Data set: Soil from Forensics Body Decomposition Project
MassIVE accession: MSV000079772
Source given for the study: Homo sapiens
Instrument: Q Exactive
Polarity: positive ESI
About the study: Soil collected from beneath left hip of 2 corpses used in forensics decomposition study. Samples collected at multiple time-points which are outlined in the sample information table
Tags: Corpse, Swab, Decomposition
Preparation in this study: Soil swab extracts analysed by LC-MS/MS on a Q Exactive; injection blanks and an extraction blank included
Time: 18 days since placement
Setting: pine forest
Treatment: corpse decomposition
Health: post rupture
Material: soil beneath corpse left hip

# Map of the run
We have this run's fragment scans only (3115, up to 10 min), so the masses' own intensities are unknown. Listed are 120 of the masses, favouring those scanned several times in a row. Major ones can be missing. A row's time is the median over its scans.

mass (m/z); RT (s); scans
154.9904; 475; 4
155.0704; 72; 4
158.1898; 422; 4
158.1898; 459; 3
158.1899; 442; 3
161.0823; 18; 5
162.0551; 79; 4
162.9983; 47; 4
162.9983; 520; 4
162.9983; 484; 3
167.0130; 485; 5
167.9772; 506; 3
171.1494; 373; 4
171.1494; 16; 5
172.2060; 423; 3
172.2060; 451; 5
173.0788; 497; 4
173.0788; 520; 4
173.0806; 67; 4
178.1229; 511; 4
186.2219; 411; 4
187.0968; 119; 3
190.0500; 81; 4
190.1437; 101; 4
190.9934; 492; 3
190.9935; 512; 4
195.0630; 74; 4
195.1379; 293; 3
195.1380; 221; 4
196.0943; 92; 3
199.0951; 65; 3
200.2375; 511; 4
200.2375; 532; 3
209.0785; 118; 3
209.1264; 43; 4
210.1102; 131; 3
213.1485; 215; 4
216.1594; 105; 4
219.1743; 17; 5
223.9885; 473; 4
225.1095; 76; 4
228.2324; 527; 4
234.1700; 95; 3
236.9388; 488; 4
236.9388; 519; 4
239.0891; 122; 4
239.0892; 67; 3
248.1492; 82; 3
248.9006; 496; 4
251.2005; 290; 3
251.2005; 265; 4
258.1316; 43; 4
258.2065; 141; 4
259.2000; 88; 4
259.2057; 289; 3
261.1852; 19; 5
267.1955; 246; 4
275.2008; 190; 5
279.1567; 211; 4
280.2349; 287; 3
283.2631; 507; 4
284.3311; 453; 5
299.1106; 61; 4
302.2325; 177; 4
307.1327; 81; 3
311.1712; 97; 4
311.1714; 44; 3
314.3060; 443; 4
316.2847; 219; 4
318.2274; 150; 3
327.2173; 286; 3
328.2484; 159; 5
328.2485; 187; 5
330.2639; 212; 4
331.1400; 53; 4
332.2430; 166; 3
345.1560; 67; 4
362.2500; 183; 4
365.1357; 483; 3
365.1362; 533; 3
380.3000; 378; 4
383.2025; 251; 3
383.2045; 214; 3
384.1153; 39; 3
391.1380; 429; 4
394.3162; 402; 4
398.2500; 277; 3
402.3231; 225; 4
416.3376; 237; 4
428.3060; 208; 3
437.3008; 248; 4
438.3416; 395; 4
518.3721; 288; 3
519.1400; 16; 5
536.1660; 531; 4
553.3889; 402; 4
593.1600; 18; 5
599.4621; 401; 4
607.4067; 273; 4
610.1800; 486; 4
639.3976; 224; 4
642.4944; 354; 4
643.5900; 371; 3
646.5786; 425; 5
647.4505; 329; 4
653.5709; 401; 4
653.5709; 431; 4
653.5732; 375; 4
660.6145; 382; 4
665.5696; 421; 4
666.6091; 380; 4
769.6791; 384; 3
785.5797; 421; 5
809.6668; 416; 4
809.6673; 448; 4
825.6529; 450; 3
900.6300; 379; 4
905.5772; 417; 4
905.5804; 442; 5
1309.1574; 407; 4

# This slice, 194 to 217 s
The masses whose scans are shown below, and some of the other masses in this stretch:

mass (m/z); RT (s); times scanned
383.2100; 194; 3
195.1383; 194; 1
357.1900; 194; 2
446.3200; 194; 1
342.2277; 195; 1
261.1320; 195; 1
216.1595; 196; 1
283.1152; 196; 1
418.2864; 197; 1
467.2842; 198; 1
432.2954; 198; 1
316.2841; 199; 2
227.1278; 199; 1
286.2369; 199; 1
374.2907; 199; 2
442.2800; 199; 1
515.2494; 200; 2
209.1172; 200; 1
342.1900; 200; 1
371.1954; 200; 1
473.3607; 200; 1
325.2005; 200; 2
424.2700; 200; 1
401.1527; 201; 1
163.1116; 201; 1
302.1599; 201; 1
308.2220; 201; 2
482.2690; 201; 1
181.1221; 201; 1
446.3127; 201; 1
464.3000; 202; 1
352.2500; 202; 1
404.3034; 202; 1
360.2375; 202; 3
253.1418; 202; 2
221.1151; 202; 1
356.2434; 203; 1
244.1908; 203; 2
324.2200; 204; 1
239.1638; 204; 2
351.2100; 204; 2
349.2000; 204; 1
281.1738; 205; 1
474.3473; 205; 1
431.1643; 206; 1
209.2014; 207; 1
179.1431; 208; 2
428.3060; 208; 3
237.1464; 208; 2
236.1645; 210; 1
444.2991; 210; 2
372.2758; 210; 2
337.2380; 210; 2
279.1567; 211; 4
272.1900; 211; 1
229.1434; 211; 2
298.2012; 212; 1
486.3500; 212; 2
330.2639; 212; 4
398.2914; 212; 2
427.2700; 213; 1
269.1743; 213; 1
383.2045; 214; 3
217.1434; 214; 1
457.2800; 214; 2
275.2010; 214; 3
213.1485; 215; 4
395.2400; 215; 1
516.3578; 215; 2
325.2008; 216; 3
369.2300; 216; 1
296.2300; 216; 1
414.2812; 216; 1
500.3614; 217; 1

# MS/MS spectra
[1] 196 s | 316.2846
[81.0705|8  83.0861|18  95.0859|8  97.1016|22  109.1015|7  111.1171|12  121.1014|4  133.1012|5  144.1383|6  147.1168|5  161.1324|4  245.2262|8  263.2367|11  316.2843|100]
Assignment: The ion is C18H38NO3+.
Annotated peaks:
316.2843 C18H38NO3+ (precursor)
263.2367 C18H31O+ loss of 2 H2O + NH3
245.2262 C18H29+
161.1324 C12H17+
147.1168 C11H15+
111.1171 C8H15+
109.1015 C8H13+
97.1016 C7H13+
95.0859 C7H11+
83.0861 C6H11+
81.0705 C6H9+

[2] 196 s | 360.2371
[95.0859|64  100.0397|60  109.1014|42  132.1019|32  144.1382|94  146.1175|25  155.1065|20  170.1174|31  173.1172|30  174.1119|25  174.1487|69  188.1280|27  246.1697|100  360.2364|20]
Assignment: Best ion formula, uncertain: C18H34NO6+. A better scan would help confirm this.
Annotated peaks:
360.2364 C18H34NO6+ (precursor)
246.1697 C12H24NO4+ loss of C6H10O2
188.1280 C9H18NO3+ loss of C9H16O3
174.1487 C9H20NO2+ loss of C9H14O4
174.1119 C8H16NO3+ loss of C10H18O3
173.1172 C9H17O3+ loss of C9H17NO3
170.1174 C9H16NO2+ loss of C9H18O4
155.1065 C9H15O2+
146.1175 C7H16NO2+
144.1382 C8H18NO+
132.1019 C6H14NO2+
109.1014 C8H13+
100.0397 C4H6NO2+
95.0859 C7H11+

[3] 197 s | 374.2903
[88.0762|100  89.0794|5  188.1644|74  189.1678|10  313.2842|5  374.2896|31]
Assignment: Best ion formula, uncertain: C20H40NO5+.
Annotated peaks:
374.2896 C20H40NO5+ (precursor)
188.1644 C10H22NO2+ loss of C10H18O3
88.0762 C4H10NO+

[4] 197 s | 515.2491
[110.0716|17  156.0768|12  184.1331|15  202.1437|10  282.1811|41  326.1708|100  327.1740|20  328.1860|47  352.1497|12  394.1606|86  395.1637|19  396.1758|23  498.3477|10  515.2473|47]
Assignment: By mass alone: 156.0768 C6H10N3O2+, 110.0716 C5H8N3+. No formula scored well. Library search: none.

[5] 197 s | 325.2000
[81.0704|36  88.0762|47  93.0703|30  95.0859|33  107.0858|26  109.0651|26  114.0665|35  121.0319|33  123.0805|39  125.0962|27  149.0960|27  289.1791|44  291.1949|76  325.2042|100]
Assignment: Losses from the precursor: 2 H2O to 289.1791. By mass alone: 123.0805 C8H11O+, 114.0665 C4H8N3O+, 109.0651 C7H9O+, 107.0858 C8H11+, 95.0859 C7H11+, 93.0703 C7H9+, 88.0762 C4H10NO+, 81.0704 C6H9+. No formula scored well. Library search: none.

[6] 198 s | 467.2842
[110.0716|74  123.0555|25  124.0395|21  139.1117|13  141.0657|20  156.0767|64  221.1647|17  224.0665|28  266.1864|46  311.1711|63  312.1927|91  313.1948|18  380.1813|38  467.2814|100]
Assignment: By mass alone: 156.0767 C6H10N3O2+, 141.0657 C6H9N2O2+, 139.1117 C9H15O+, 124.0395 C6H6NO2+, 123.0555 C6H7N2O+, 110.0716 C5H8N3+. No formula scored well. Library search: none.

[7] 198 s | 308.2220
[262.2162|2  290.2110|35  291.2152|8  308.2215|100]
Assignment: Ion C18H30NO3+, likely [M+H]+ of C18H29NO3; structure open.
Annotated peaks:
308.2215 C18H30NO3+ (precursor)
290.2110 C18H28NO2+ loss of H2O
262.2162 C17H28NO+ loss of CH2O2
Candidates for C18H29NO3 [M+H]+, with the chance of each:
1-hydroxy-12-(5-hydroxy-6-methylpyridin-2-yl)dodecan-6-one, Cc1nc(CCCCCCC(=O)CCCCCO)ccc1O: 0.06
12-(4-hydroxyanilino)dodecanoic acid, O=C(O)CCCCCCCCCCCNc1ccc(O)cc1: 0.04
O=C(O)CC1(CN2CC3(CCCCC3)CC2=O)CCCCC1: 0.03
none of these: 0.87

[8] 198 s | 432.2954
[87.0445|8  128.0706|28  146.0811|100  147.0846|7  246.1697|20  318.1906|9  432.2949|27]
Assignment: Best ion formula, uncertain: C22H42NO7+.
Annotated peaks:
432.2949 C22H42NO7+ (precursor)
318.1906 C15H28NO6+ loss of C7H14O
246.1697 C12H24NO4+ loss of C10H18O3
146.0811 C6H12NO3+
128.0706 C6H10NO2+
87.0445 C4H7O2+

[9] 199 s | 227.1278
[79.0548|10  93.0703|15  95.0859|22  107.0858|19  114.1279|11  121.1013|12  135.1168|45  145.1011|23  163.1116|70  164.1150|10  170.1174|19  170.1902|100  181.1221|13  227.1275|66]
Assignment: Ion C12H19O4+, likely [M+H]+ of C12H18O4; structure open.
Annotated peaks:
227.1275 C12H19O4+ (precursor)
181.1221 C11H17O2+ loss of CH2O2
163.1116 C11H15O+ loss of CH2O2 + H2O
145.1011 C11H13+
107.0858 C8H11+ loss of C4H8O4
95.0859 C7H11+ loss of C5H8O4
93.0703 C7H9+ loss of C5H10O4
79.0548 C6H7+ loss of C6H12O4

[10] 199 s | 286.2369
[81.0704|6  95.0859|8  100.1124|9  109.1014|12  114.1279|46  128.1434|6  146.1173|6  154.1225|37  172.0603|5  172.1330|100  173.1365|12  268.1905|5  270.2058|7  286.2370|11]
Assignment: The ion is C16H32NO3+.
Annotated peaks:
286.2370 C16H32NO3+ (precursor)
270.2058 C15H28NO3+ loss of CH4
172.1330 C9H18NO2+ loss of C7H14O
154.1225 C9H16NO+ loss of C7H16O2
146.1173 C7H16NO2+ loss of C9H16O
128.1434 C8H18N+ loss of C8H14O3
114.1279 C7H16N+ loss of C9H16O3
109.1014 C8H13+ loss of C8H19NO3
100.1124 C6H14N+ loss of C10H18O3
95.0859 C7H11+ loss of C9H21NO3
81.0704 C6H9+

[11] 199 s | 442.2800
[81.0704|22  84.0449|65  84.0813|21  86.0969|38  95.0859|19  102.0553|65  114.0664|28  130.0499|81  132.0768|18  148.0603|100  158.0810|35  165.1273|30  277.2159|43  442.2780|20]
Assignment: Ion C23H40NO7+, likely [M+H]+ of C23H39NO7; structure open.
Annotated peaks:
442.2780 C23H40NO7+ (precursor)
277.2159 C18H29O2+ loss of C5H11NO5
165.1273 C11H17O+
158.0810 C7H12NO3+
148.0603 C5H10NO4+
130.0499 C5H8NO3+
102.0553 C4H8NO2+
95.0859 C7H11+
86.0969 C5H12N+
84.0813 C5H10N+
84.0449 C4H6NO+
81.0704 C6H9+

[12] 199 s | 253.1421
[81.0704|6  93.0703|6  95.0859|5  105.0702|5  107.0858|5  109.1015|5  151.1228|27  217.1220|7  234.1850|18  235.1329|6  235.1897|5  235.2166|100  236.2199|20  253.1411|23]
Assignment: The ion is C14H21O4+. A better scan would help confirm this. Much of the strong signal is not assigned to this ion.

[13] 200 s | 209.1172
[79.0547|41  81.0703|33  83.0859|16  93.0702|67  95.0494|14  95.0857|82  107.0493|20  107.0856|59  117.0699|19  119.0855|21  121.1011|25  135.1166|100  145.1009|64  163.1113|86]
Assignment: Elutes with scan 9, and together they fit one molecule, C12H18O4, as [M+H]+ there and [M+H-H2O]+ here. So this ion is probably C12H17O3+.
Annotated peaks:
163.1113 C11H15O+ loss of CH2O2
145.1009 C11H13+ loss of CH2O2 + H2O
119.0855 C9H11+ loss of C3H6O3
117.0699 C9H9+ loss of C3H8O3
107.0856 C8H11+ loss of C4H6O3
107.0493 C7H7O+ loss of C5H10O2
95.0857 C7H11+ loss of C5H6O3
95.0494 C6H7O+ loss of C6H10O2
93.0702 C7H9+ loss of C5H8O3
83.0859 C6H11+ loss of C6H6O3
81.0703 C6H9+ loss of C6H8O3
79.0547 C6H7+ loss of C6H10O3

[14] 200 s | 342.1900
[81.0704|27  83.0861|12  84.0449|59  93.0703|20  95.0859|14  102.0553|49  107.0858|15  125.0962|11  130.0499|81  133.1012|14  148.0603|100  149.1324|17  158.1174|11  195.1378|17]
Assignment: Level 3: related to the [M+H-H2O]+ ion of 3-hydroxylauroyl glutamic acid, CCCCCCCCCC(O)CC(=O)NC(CCC(=O)O)C(=O)O, with +O -H2 (+13.9793 Da). Ion formula C17H28NO6+. Treat the relationship as a lead only.
Annotated peaks:
195.1378 C12H19O2+ loss of C5H9NO4
148.0603 C5H10NO4+ loss of C12H18O2
130.0499 C5H8NO3+
107.0858 C8H11+
102.0553 C4H8NO2+
95.0859 C7H11+
93.0703 C7H9+
84.0449 C4H6NO+
83.0861 C6H11+
81.0704 C6H9+

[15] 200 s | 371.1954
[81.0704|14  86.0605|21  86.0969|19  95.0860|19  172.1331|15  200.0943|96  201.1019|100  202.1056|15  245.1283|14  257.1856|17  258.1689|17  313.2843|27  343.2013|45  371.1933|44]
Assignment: Losses from the precursor: CO to 343.2013. By mass alone: 95.0860 C7H11+, 86.0969 C5H12N+, 86.0605 C4H8NO+, 81.0704 C6H9+. Formula candidates: C21H27N2O4+ 0.48. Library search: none.

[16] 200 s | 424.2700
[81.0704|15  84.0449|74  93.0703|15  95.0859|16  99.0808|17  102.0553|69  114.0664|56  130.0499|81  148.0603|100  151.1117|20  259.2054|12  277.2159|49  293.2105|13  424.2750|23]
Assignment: Comes out with scan 11, and the two masses fit one molecule, C23H39NO7, as [M+H]+ there and [M+H-H2O]+ here. That would make the ion C23H38NO6+.
Annotated peaks:
424.2750 C23H38NO6+ (precursor)
277.2159 C18H29O2+ loss of C5H9NO4
259.2054 C18H27O+ loss of C5H11NO5
151.1117 C10H15O+
148.0603 C5H10NO4+
130.0499 C5H8NO3+
102.0553 C4H8NO2+
99.0808 C6H11O+
95.0859 C7H11+
93.0703 C7H9+
84.0449 C4H6NO+
81.0704 C6H9+

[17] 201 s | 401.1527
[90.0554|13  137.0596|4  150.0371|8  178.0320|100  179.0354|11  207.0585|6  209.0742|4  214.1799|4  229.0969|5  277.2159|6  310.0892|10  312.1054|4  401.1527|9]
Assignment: Ion C21H25N2O4S+, likely [M+H]+ of C21H24N2O4S; structure open.
Annotated peaks:
401.1527 C21H25N2O4S+ (precursor)
312.1054 C18H18NO2S+ loss of C3H7NO2
310.0892 C18H16NO2S+ loss of C3H9NO2
229.0969 C13H13N2O2+ loss of C8H12O2S
209.0742 C10H13N2OS+ loss of C11H12O3
207.0585 C10H11N2OS+ loss of C11H14O3
178.0320 C9H8NOS+
150.0371 C8H8NS+
137.0596 C8H9O2+
90.0554 C3H8NO2+
Candidates for C21H24N2O4S [M+H]+, with the chance of each:
N-Desmethyl Diltiazem, CNCCN1C(=O)C(OC(C)=O)C(c2ccc(OC)cc2)Sc2ccccc21: 0.49
CC(=O)OC1C(=O)N(CCN(C)C)c2ccccc2SC1c1ccc(O)cc1: 0.03
none of these: 0.48

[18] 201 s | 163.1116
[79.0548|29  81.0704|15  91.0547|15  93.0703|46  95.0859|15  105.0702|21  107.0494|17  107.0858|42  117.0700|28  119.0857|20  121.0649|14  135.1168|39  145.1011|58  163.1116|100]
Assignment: The ion is C11H15O+.
Annotated peaks:
163.1116 C11H15O+ (precursor)
145.1011 C11H13+ loss of H2O
121.0649 C8H9O+ loss of C3H6
119.0857 C9H11+ loss of C2H4O
117.0700 C9H9+ loss of C2H6O
107.0858 C8H11+ loss of C3H4O
107.0494 C7H7O+ loss of C4H8
105.0702 C8H9+ loss of C3H6O
95.0859 C7H11+ loss of C4H4O
93.0703 C7H9+ loss of C4H6O
91.0547 C7H7+ loss of C4H8O
81.0704 C6H9+ loss of C5H6O
79.0548 C6H7+ loss of C5H8O

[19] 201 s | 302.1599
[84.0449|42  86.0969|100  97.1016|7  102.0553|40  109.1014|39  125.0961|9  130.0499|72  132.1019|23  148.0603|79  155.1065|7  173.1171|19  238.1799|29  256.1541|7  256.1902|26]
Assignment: Ion C14H24NO6+, likely [M+H]+ of C14H23NO6; structure open.
Annotated peaks:
256.1541 C13H22NO4+ loss of CH2O2
173.1171 C9H17O3+ loss of C5H7NO3
155.1065 C9H15O2+ loss of C5H9NO4
148.0603 C5H10NO4+ loss of C9H14O2
132.1019 C6H14NO2+ loss of C8H10O4
130.0499 C5H8NO3+ loss of C9H16O3
109.1014 C8H13+ loss of C6H11NO6
102.0553 C4H8NO2+
97.1016 C7H13+
86.0969 C5H12N+
84.0449 C4H6NO+

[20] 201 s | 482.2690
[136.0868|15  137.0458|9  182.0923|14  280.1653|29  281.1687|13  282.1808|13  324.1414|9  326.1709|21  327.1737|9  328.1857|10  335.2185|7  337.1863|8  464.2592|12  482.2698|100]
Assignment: Losses from the precursor: H2O to 464.2592. By mass alone: 137.0458 C5H5N4O+, 136.0868 C7H10N3+. No formula scored well. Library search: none.

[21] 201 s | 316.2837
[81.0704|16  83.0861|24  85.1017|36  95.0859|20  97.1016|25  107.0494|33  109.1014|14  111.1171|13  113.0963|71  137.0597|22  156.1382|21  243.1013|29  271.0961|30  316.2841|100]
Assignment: Best ion formula, uncertain: C18H38NO3+. A better scan would help confirm this.
Annotated peaks:
316.2841 C18H38NO3+ (precursor)
156.1382 C9H18NO+ loss of C9H20O2
113.0963 C7H13O+
111.1171 C8H15+
109.1014 C8H13+
107.0494 C7H7O+
97.1016 C7H13+
95.0859 C7H11+
85.1017 C6H13+
83.0861 C6H11+
81.0704 C6H9+

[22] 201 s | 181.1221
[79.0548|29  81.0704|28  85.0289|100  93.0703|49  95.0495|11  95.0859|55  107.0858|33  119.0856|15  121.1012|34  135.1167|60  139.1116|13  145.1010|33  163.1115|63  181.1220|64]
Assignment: The ion is C11H17O2+. This ion alone may not settle the call.
Annotated peaks:
181.1220 C11H17O2+ (precursor)
163.1115 C11H15O+ loss of H2O
145.1010 C11H13+ loss of 2 H2O
139.1116 C9H15O+ loss of C2H2O
119.0856 C9H11+ loss of C2H6O2
107.0858 C8H11+ loss of C3H6O2
95.0859 C7H11+ loss of C4H6O2
95.0495 C6H7O+ loss of C5H10O
93.0703 C7H9+ loss of C4H8O2
85.0289 C4H5O2+ loss of C7H12
81.0704 C6H9+ loss of C5H8O2
79.0548 C6H7+ loss of C5H10O2

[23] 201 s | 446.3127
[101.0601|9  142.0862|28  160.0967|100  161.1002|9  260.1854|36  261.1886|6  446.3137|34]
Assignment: Formula candidates: C23H44NO7+ 0.59. Top candidate: [M+H]+ of C23H43NO7. If C23H44NO7+: fragment formulas: 260.1854 C13H26NO4+, 160.0967 C7H14NO3+, 142.0862 C7H12NO2+, 101.0601 C5H9O2+. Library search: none.

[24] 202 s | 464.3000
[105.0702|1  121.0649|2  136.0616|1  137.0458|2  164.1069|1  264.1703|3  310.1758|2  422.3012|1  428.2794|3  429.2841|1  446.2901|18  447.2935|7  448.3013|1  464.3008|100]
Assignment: Losses from the precursor: H2O to 446.2901, 2 H2O to 428.2794. By mass alone: 137.0458 C5H5N4O+, 121.0649 C8H9O+, 105.0702 C8H9+. No formula scored well. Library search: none.

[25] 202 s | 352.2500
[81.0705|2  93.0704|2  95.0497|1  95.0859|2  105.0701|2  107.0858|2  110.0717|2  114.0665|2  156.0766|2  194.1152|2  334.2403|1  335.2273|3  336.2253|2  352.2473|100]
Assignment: Best ion formula, uncertain: C20H34NO4+. This spectrum alone may not be enough to confirm it.
Annotated peaks:
352.2473 C20H34NO4+ (precursor)
107.0858 C8H11+
105.0701 C8H9+
95.0859 C7H11+
95.0497 C6H7O+
93.0704 C7H9+
81.0705 C6H9+

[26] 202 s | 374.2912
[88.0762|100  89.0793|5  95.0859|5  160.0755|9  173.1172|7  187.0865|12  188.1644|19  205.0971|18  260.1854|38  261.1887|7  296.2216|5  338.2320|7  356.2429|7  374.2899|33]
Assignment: Best ion formula, uncertain: C20H40NO5+. A better scan would help confirm this.
Annotated peaks:
374.2899 C20H40NO5+ (precursor)
296.2216 C17H30NO3+
260.1854 C13H26NO4+ loss of C7H14O
188.1644 C10H22NO2+ loss of C10H18O3
173.1172 C9H17O3+
160.0755 C10H10NO+
95.0859 C7H11+
88.0762 C4H10NO+

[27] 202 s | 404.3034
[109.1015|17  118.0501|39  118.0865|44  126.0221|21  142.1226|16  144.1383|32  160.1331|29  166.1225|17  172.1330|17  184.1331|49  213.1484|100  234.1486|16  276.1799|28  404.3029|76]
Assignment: By mass alone: 144.1383 C8H18NO+, 142.1226 C8H16NO+, 118.0865 C5H12NO2+, 118.0501 C4H8NO3+, 109.1015 C8H13+. No formula scored well. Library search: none.

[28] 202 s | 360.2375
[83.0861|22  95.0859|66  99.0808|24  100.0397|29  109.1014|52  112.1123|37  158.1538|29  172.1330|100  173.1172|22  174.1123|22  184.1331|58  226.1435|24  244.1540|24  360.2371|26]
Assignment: Ion C18H34NO6+, likely [M+H]+ of C18H33NO6; structure open.
Annotated peaks:
360.2371 C18H34NO6+ (precursor)
244.1540 C12H22NO4+ loss of C6H12O2
226.1435 C12H20NO3+ loss of C6H14O3
184.1331 C10H18NO2+ loss of C8H16O4
174.1123 C8H16NO3+ loss of C10H18O3
173.1172 C9H17O3+ loss of C9H17NO3
172.1330 C9H18NO2+ loss of C9H16O4
158.1538 C9H20NO+
112.1123 C7H14N+
109.1014 C8H13+
100.0397 C4H6NO2+
99.0808 C6H11O+
95.0859 C7H11+
83.0861 C6H11+

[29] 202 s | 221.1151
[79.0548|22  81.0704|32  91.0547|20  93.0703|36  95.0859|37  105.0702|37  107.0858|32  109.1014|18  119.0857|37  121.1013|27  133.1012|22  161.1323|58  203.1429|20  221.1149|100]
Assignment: By mass alone: 161.1323 C12H17+, 109.1014 C8H13+, 107.0858 C8H11+, 95.0859 C7H11+, 93.0703 C7H9+, 81.0704 C6H9+, 79.0548 C6H7+. No formula scored well. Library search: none.

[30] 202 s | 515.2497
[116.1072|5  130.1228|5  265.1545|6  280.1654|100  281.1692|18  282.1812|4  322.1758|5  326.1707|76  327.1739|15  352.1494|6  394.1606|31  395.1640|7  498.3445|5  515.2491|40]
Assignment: By mass alone: 130.1228 C7H16NO+, 116.1072 C6H14NO+. Formula candidates: C26H35N4O7+ 0.41. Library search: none.

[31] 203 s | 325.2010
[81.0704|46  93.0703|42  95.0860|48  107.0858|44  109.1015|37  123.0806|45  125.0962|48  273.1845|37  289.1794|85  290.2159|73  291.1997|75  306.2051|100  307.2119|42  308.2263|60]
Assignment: Losses from the precursor: 2 H2O to 289.1794. By mass alone: 123.0806 C8H11O+, 109.1015 C8H13+, 107.0858 C8H11+, 95.0860 C7H11+, 93.0703 C7H9+, 81.0704 C6H9+. No formula scored well. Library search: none.

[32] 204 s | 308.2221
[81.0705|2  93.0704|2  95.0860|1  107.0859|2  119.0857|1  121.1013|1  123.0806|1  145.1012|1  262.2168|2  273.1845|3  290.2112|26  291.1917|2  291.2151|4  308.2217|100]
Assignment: The ion is C18H30NO3+.
Annotated peaks:
308.2217 C18H30NO3+ (precursor)
290.2112 C18H28NO2+ loss of H2O
273.1845 C18H25O2+ loss of H2O + NH3
262.2168 C17H28NO+ loss of CH2O2
145.1012 C11H13+ loss of C7H17NO3
123.0806 C8H11O+ loss of C10H19NO2
119.0857 C9H11+ loss of C9H19NO3
107.0859 C8H11+
95.0860 C7H11+
93.0704 C7H9+
81.0705 C6H9+

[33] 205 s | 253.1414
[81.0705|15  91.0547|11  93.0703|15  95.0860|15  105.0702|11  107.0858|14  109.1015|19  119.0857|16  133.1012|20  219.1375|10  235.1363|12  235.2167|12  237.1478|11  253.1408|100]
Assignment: Best ion formula, uncertain: C12H22NaO4+. A better scan would help confirm this.
Annotated peaks:
253.1408 C12H22NaO4+ (precursor)
119.0857 C9H11+
109.1015 C8H13+ loss of C4H9NaO4
107.0858 C8H11+
105.0702 C8H9+
95.0860 C7H11+ loss of C5H11NaO4
93.0703 C7H9+
91.0547 C7H7+
81.0705 C6H9+ loss of C6H13NaO4

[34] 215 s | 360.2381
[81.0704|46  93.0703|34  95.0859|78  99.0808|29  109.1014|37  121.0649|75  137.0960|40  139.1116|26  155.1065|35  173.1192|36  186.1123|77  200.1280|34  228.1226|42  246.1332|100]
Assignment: Best ion formula, uncertain: C18H34NO6+.
Annotated peaks:
246.1332 C11H20NO5+ loss of C7H14O
228.1226 C11H18NO4+ loss of C7H16O2
200.1280 C10H18NO3+ loss of C8H16O3
186.1123 C9H16NO3+ loss of C9H18O3
173.1192 C12H15N+•
155.1065 C9H15O2+
139.1116 C9H15O+
137.0960 C9H13O+
121.0649 C8H9O+
109.1014 C8H13+
99.0808 C6H11O+
95.0859 C7H11+
93.0703 C7H9+
81.0704 C6H9+

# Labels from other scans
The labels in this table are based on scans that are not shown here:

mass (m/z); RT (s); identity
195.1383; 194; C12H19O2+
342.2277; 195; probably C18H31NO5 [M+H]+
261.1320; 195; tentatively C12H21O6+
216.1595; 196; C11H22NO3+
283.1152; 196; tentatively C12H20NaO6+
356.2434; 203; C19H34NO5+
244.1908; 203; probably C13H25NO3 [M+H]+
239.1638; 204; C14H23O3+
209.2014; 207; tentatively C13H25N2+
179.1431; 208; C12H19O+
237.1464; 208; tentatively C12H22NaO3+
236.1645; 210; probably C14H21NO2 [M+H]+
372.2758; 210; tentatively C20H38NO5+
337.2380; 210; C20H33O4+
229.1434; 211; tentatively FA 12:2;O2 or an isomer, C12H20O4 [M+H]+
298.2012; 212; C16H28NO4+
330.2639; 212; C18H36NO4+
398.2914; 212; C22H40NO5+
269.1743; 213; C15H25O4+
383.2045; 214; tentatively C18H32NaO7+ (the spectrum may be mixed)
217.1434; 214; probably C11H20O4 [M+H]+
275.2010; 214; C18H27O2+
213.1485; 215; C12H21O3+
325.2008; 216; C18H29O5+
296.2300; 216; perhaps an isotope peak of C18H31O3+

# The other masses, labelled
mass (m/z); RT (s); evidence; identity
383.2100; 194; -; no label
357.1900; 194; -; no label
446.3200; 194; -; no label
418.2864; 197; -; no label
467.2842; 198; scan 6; no label
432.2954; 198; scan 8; tentatively C22H42NO7+
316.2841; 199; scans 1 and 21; C18H38NO3+
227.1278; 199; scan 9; probably C12H18O4 [M+H]+
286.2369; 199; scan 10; C16H32NO3+
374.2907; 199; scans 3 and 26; tentatively C20H40NO5+
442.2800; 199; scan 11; probably C23H39NO7 [M+H]+
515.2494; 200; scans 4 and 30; no label
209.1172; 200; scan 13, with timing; probably [M+H-H2O]+ of the molecule that gives 227.1278 (C12H18O4)
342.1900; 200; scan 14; C17H28NO6+
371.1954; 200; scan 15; no label
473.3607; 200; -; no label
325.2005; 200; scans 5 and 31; no label
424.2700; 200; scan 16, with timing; probably [M+H-H2O]+ of the molecule that gives 442.2800 (C23H39NO7)
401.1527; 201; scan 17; probably C21H24N2O4S [M+H]+
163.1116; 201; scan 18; C11H15O+
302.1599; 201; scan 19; probably C14H23NO6 [M+H]+
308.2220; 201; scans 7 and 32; probably C18H29NO3 [M+H]+
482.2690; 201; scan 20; no label
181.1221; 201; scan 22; probably C11H17O2+
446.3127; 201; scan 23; no label
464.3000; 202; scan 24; no label
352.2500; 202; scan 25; tentatively C20H34NO4+
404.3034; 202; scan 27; no label
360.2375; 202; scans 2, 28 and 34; probably C18H33NO6 [M+H]+
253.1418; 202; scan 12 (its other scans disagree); probably C14H21O4+ (the spectrum may be mixed)
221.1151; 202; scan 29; no label
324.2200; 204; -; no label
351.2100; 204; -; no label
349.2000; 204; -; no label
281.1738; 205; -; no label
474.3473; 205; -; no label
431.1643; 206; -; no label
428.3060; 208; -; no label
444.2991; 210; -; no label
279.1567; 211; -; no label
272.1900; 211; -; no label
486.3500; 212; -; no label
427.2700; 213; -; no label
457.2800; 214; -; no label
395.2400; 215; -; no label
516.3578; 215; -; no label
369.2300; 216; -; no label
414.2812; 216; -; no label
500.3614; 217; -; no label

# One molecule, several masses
- At 199 s, 2 masses probably come from one molecule, C12H18O4: 227.1278 [M+H]+ and 209.1172 [M+H-H2O]+.
- At 199 s, 2 masses probably come from one molecule, C23H39NO7: 442.2800 [M+H]+ and 424.2700 [M+H-H2O]+.